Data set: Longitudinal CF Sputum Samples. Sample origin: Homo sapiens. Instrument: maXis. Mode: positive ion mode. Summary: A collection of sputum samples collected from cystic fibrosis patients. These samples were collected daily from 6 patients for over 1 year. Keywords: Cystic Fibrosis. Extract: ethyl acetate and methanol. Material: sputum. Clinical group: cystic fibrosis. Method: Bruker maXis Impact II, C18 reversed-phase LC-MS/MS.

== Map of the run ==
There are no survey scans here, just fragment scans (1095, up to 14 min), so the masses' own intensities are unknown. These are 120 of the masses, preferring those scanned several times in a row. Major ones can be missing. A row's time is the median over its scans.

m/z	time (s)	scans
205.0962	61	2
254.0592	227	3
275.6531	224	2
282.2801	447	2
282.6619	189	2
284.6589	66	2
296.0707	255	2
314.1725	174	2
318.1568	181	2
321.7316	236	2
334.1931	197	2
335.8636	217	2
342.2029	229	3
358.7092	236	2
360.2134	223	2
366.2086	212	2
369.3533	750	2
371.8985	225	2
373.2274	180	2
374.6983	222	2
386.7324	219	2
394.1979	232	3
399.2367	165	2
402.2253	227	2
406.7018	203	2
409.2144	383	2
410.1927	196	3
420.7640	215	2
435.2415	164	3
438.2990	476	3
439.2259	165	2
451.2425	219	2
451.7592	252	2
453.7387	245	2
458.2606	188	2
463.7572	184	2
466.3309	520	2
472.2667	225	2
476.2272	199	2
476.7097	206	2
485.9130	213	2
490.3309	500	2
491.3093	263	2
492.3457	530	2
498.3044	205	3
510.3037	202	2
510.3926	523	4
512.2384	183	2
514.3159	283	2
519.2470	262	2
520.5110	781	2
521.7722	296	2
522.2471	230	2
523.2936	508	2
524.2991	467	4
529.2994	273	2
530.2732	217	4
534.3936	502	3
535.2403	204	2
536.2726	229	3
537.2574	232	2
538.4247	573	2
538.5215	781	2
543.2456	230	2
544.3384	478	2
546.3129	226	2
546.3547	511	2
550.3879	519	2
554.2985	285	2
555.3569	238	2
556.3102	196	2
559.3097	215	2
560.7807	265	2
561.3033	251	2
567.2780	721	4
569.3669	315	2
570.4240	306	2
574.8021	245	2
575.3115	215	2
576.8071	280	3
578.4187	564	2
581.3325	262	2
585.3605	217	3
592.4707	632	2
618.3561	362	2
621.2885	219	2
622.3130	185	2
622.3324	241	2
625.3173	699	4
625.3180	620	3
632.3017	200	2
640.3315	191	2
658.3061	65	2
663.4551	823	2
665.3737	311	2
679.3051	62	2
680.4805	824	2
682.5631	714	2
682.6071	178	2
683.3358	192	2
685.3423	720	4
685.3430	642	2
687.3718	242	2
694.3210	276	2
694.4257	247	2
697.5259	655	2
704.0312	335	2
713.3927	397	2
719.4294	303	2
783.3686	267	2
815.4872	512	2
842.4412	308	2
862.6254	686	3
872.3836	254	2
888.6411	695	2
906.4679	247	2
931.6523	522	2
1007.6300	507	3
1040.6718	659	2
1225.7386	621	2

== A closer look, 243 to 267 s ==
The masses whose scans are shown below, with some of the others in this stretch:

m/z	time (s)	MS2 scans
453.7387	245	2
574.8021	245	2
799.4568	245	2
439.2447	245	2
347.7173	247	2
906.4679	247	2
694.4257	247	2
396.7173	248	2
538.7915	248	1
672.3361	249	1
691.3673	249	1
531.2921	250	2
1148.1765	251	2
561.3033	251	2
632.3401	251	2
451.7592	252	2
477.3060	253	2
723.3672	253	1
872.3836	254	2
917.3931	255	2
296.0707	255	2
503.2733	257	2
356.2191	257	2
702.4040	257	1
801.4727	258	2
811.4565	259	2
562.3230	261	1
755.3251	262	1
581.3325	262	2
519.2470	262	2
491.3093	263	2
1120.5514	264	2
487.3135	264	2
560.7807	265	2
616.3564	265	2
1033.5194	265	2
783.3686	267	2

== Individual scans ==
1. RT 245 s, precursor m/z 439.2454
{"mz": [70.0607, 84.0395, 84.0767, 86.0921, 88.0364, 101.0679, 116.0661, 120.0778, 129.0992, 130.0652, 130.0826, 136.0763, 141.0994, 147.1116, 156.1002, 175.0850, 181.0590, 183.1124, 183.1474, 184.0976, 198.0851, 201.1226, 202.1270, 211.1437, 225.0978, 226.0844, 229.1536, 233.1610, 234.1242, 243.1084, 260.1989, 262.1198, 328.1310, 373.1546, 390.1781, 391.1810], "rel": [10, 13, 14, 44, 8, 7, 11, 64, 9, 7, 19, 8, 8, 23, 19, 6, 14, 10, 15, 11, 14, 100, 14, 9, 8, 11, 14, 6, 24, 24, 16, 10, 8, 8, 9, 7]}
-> Fragments with one fitting formula: 147.1116 C6H15N2O2+, 130.0652 C9H8N+.

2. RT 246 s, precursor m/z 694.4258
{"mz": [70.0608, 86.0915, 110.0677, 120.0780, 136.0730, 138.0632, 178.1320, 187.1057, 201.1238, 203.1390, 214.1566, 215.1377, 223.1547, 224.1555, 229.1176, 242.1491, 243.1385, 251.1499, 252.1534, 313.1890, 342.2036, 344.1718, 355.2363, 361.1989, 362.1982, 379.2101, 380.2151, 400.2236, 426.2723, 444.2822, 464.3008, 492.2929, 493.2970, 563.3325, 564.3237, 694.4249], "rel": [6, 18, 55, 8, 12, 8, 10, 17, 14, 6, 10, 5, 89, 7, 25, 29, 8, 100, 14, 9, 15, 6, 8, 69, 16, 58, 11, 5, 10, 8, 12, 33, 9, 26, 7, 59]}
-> Ion C32H56N9O8+, likely [M+H]+ of C32H55N9O8; structure open. Confidence 0.91.
Peak formulas, by exact mass: 694.4249 = C32H56N9O8+ (precursor); 464.3008 = C26H42NO6+; 355.2363 = C22H31N2O2+; 251.1499 = C12H19N4O2+; 242.1491 = C11H20N3O3+; 229.1176 = C10H17N2O4+; 223.1547 = C11H19N4O+; 215.1377 = C10H19N2O3+; 203.1390 = C9H19N2O3+

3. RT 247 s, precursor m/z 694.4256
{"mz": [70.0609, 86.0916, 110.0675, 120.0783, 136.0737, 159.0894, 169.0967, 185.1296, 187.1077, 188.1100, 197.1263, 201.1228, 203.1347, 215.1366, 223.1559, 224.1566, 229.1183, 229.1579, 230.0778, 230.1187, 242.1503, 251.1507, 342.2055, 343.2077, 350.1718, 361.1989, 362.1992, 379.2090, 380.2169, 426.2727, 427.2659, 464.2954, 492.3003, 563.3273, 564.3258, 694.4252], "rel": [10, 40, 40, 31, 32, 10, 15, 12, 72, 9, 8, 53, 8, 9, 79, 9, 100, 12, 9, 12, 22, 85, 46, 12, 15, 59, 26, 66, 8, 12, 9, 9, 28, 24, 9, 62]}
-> Ion C32H56N9O8+, likely [M+H]+ of C32H55N9O8; structure open. Confidence 0.88.
Peak formulas, by exact mass: 694.4252 = C32H56N9O8+ (precursor); 563.3273 = C26H43N8O6+; 362.1992 = C9H28N7O8+; 342.2055 = C21H28NO3+; 230.0778 = C9H8N7O+; 229.1579 = C16H21O+; 223.1559 = C13H21NO2+•; 201.1228 = C9H17N2O3+; 187.1077 = C8H15N2O3+; 169.0967 = C8H13N2O2+

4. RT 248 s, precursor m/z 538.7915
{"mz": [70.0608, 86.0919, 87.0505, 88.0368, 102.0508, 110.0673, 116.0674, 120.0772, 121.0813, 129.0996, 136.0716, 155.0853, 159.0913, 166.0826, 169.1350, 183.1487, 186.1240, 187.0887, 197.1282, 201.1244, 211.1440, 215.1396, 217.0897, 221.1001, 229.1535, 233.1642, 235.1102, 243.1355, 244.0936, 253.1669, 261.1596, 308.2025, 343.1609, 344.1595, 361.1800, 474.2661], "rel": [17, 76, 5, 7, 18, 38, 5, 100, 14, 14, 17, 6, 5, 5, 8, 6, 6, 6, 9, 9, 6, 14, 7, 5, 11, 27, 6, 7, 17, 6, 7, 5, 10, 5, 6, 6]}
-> Fragments with one fitting formula: 159.0913 C10H11N2+, 155.0853 C12H11+.

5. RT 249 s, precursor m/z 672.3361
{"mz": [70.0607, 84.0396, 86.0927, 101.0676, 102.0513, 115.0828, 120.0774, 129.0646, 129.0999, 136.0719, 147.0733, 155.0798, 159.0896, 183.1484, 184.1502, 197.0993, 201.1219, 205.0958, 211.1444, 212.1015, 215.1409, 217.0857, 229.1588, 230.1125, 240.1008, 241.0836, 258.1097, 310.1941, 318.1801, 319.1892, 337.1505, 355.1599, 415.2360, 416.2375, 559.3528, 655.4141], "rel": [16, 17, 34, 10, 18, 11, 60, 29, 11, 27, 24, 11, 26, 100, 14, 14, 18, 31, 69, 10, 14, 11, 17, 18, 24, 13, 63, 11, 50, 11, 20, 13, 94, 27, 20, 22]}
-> Ion C32H46N7O9+, likely [M+H]+ of C32H45N7O9; structure open. Confidence 0.86.
Peak formulas, by exact mass: 415.2360 = C27H31N2O2+; 355.1599 = C15H23N4O6+; 337.1505 = C15H21N4O5+; 318.1801 = C17H24N3O3+; 258.1097 = C11H12N7O+; 240.1008 = C15H14NO2+; 230.1125 = C9H16N3O4+; 229.1588 = C16H21O+; 217.0857 = C13H13O3+; 215.1409 = C13H17N3+•; 212.1015 = C9H14N3O3+; 211.1444 = C11H19N2O2+; 205.0958 = C11H13N2O2+; 201.1219 = C9H17N2O3+; 183.1484 = C10H19N2O+; 155.0798 = C5H9N5O+•; 129.0646 = C5H9N2O2+

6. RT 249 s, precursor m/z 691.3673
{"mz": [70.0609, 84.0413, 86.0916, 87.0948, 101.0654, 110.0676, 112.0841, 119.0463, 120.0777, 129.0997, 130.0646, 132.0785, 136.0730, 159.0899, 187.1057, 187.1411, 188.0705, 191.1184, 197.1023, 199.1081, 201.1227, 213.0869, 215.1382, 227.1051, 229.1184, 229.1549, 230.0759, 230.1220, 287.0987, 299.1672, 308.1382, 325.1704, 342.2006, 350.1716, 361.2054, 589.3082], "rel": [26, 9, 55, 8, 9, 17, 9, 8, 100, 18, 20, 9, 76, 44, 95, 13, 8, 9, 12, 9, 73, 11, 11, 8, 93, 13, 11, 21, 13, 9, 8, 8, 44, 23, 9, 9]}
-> Tentative composition C33H51N6O10+. Confidence 0.53.
Peak formulas, by exact mass: 589.3082 = C31H45N2O9+; 361.2054 = C15H29N4O6+; 342.2006 = C16H28N3O5+; 308.1382 = C18H18N3O2+; 299.1672 = C8H23N6O6+; 287.0987 = C10H15N4O6+; 230.0759 = C8H12N3O5+; 229.1549 = C11H21N2O3+; 227.1051 = C15H15O2+; 215.1382 = C10H19N2O3+; 201.1227 = C9H17N2O3+; 199.1081 = C9H15N2O3+; 188.0705 = C11H10NO2+; 130.0646 = C9H8N+

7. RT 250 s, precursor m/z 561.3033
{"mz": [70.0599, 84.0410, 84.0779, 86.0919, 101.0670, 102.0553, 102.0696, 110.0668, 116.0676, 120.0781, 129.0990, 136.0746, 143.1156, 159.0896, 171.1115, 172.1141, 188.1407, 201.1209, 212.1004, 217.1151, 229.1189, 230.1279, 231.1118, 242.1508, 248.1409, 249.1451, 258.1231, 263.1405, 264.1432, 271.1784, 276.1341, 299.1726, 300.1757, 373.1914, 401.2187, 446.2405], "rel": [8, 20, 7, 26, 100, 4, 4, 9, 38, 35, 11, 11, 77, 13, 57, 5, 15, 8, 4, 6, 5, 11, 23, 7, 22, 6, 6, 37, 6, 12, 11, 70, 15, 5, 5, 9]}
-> Ion C27H41N6O7+, likely [M+H]+ of C27H40N6O7; structure open. Confidence 0.88. Class: Polypeptides. This scan alone may not settle the call.
Possible structures for C27H40N6O7 [M+H]+ (probability): CC(C)CC(NC(=O)CN)C(=O)NC(CCC(N)=O)C(=O)NC(Cc1ccccc1)C(=O)N1CCCC1C(=O)O (in silico) 13%; CCC(C)C(NC(=O)CN)C(=O)NC(CCC(N)=O)C(=O)NC(Cc1ccccc1)C(=O)N1CCCC1C(=O)O (in silico) 5%; none of these 82%
Peak formulas, by exact mass: 373.1914 = C24H25N2O2+; 276.1341 = C14H18N3O3+; 263.1405 = C17H17N3+•; 258.1231 = C14H16N3O2+; 248.1409 = C15H20O3+•; 231.1118 = C13H15N2O2+; 230.1279 = C13H16N3O+; 229.1189 = C11H13N6+; 171.1115 = C8H15N2O2+; 102.0553 = C4H8NO2+

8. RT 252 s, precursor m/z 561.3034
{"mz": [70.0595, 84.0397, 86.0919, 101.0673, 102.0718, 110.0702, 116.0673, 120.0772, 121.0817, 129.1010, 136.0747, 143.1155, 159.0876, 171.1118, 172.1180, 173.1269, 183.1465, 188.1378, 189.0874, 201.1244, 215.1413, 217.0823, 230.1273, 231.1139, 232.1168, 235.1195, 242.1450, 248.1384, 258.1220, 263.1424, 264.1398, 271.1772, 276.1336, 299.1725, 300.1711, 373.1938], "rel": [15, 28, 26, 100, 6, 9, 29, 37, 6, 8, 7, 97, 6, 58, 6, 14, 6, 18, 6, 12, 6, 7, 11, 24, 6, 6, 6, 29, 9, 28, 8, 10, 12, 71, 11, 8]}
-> Ion C27H41N6O7+, likely [M+H]+ of C27H40N6O7; structure open. Confidence 0.90.
Possible structures for C27H40N6O7 [M+H]+ (probability): CC(C)CC(NC(=O)CN)C(=O)NC(CCC(N)=O)C(=O)NC(Cc1ccccc1)C(=O)N1CCCC1C(=O)O (in silico) 15%; CCC(C)C(NC(=O)CN)C(=O)NC(CCC(N)=O)C(=O)NC(Cc1ccccc1)C(=O)N1CCCC1C(=O)O (in silico) 6%; none of these 79%
Peak formulas, by exact mass: 276.1336 = C14H18N3O3+; 263.1424 = C19H19O+; 258.1220 = C14H16N3O2+; 248.1384 = C13H18N3O2+; 242.1450 = C6H20N5O5+; 230.1273 = C13H16N3O+; 201.1244 = C12H15N3+•; 189.0874 = C8H9N6+; 171.1118 = C8H15N2O2+; 159.0876 = C5H11N4O2+; 110.0702 = C5H8N3+

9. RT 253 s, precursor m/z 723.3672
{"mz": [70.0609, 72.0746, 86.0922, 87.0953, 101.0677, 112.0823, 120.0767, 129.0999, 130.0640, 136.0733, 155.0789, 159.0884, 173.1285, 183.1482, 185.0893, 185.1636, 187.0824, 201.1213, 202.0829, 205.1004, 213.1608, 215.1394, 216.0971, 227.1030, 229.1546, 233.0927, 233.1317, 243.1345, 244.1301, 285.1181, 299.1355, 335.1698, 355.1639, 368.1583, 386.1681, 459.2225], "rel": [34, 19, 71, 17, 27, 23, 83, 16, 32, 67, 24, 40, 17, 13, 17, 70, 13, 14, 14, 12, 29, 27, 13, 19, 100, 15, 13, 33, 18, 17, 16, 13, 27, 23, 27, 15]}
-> Fragments with one fitting formula: 130.0640 C9H8N+.

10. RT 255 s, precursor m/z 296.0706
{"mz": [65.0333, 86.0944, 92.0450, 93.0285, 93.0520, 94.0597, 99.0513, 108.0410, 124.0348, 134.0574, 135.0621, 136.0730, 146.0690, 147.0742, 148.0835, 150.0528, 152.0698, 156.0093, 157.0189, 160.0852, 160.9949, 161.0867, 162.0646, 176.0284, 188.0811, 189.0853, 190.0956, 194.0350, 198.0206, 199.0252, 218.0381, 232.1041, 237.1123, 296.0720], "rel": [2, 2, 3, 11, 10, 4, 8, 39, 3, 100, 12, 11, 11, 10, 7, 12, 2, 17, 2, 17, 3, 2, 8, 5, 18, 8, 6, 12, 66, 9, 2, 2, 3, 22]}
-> C12H13N3O4S, seen as [M+H]+. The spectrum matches Acetyl-sulfamethoxazole, O=S(=O)(Nc1cc(C)on1)c1ccc(NC(C)=O)cc1 (MSI level 2).
Peak formulas, by exact mass: 296.0720 = C12H14N3O4S+ (precursor); 218.0381 = C10H8N3OS+ (C2H6O3 lost); 198.0206 = C8H8NO3S+ (piece *S(=O)(=O)c1ccc(NC(C)=O)cc1); 188.0811 = C10H10N3O+; 152.0698 = C8H10NO2+

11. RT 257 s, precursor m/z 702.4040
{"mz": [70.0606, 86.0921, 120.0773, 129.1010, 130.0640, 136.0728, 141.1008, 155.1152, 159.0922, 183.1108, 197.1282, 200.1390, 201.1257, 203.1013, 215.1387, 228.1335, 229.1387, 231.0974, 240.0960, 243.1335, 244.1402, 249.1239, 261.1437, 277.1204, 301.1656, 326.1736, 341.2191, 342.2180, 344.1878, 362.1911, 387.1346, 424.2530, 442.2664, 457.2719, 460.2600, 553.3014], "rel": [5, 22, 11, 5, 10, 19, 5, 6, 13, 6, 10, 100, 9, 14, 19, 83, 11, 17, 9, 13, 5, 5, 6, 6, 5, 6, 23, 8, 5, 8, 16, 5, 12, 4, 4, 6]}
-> Ion C31H56N7O11+, likely [M+H]+ of C31H55N7O11; structure open. Confidence 0.89. Class: Carboxylic acids and derivatives.
Peak formulas, by exact mass: 460.2600 = C16H38N5O10+; 387.1346 = C11H23N4O11+; 344.1878 = C9H26N7O7+; 326.1736 = C20H24NO3+; 301.1656 = C16H21N4O2+; 277.1204 = C19H17O2+; 244.1402 = C9H18N5O3+; 228.1335 = C10H18N3O3+; 215.1387 = C10H19N2O3+; 203.1013 = C8H15N2O4+; 200.1390 = C9H18N3O2+; 197.1282 = C10H17N2O2+; 130.0640 = C9H8N+

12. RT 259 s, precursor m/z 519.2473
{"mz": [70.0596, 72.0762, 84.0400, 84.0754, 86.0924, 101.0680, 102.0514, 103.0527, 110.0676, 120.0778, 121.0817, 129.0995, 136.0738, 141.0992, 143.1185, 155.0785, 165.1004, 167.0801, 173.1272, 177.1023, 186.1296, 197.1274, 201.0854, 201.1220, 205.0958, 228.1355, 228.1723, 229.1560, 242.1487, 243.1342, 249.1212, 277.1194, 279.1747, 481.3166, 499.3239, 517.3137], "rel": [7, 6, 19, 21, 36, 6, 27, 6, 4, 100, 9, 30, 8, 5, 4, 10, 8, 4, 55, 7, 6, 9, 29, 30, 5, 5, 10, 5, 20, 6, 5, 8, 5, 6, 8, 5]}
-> Tentative composition C25H35N4O8+. Confidence 0.53.
Peak formulas, by exact mass: 279.1747 = C20H23O+; 249.1212 = C13H17N2O3+; 243.1342 = C11H19N2O4+; 242.1487 = C11H20N3O3+; 205.0958 = C11H13N2O2+; 201.1220 = C9H17N2O3+; 201.0854 = C8H13N2O4+; 197.1274 = C10H17N2O2+; 177.1023 = C10H13N2O+; 173.1272 = C8H17N2O2+; 167.0801 = C8H11N2O2+

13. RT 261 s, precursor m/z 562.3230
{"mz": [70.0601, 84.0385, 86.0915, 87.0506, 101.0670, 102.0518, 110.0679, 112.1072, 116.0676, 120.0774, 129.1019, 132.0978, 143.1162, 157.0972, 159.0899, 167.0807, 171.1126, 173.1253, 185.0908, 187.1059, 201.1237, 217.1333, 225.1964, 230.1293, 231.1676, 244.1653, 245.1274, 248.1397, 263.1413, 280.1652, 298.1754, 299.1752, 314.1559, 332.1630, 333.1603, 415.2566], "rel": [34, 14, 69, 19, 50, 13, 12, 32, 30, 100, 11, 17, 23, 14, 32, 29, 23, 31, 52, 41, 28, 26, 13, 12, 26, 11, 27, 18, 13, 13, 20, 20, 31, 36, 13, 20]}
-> Not annotated.

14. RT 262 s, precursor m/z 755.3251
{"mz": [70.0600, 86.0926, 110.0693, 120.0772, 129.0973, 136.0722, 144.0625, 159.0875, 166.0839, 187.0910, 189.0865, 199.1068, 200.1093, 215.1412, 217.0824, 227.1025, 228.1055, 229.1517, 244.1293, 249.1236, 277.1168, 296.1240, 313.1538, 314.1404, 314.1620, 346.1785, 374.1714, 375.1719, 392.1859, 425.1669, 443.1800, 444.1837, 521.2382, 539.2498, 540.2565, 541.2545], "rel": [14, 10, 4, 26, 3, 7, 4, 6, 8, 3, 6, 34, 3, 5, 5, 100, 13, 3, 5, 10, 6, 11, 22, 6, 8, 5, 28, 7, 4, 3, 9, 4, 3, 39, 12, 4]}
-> Ion C36H47N6O12+, likely [M+H]+ of C36H46N6O12; structure open. Confidence 0.95. Class: Polypeptides.
Possible structures for C36H46N6O12 [M+H]+ (probability): NC(CO)C(=O)NC(CCC(=O)O)C(=O)N1CCCC1C(=O)NC(CCC(=O)O)C(=O)NC(Cc1ccccc1)C(=O)NC(Cc1ccccc1)C(=O)O (in silico) 11%; none of these 89%
Peak formulas, by exact mass: 346.1785 = C23H24NO2+; 313.1538 = C18H21N2O3+; 296.1240 = C13H18N3O5+; 277.1168 = C14H17N2O4+; 249.1236 = C13H17N2O3+; 244.1293 = C10H18N3O4+; 217.0824 = C9H9N6O+; 199.1068 = C9H15N2O3+; 189.0865 = C7H13N2O4+; 159.0875 = C5H11N4O2+

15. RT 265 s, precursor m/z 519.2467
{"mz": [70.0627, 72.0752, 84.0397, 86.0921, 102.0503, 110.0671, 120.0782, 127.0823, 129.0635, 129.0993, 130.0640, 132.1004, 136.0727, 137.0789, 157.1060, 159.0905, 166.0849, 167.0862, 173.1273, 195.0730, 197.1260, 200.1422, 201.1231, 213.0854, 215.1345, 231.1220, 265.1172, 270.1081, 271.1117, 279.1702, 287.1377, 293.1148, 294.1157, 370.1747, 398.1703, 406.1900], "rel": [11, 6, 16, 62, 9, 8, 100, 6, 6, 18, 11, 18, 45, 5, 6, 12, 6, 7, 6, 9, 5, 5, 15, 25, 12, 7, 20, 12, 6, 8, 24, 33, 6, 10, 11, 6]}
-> Fragments with one fitting formula: 159.0905 C10H11N2+, 130.0640 C9H8N+.

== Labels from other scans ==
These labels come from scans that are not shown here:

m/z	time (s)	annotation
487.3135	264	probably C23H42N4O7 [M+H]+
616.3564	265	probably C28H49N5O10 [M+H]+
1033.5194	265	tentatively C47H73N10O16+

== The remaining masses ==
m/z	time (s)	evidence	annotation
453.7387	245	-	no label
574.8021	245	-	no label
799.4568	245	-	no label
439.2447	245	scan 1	no label
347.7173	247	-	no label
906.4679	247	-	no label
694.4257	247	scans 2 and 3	probably C32H55N9O8 [M+H]+
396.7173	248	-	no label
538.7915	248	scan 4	no label
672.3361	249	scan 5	probably C32H45N7O9 [M+H]+
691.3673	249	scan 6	tentatively C33H51N6O10+
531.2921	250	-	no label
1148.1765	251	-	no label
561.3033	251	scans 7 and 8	probably C27H40N6O7 [M+H]+
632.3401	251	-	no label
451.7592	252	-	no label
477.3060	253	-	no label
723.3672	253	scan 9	no label
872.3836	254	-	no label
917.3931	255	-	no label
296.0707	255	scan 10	putatively Acetyl-sulfamethoxazole, C12H13N3O4S [M+H]+
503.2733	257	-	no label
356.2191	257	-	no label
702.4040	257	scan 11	probably C31H55N7O11 [M+H]+
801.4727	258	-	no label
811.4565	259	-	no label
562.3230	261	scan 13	no label
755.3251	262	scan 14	probably C36H46N6O12 [M+H]+
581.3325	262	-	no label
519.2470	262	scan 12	tentatively C25H35N4O8+
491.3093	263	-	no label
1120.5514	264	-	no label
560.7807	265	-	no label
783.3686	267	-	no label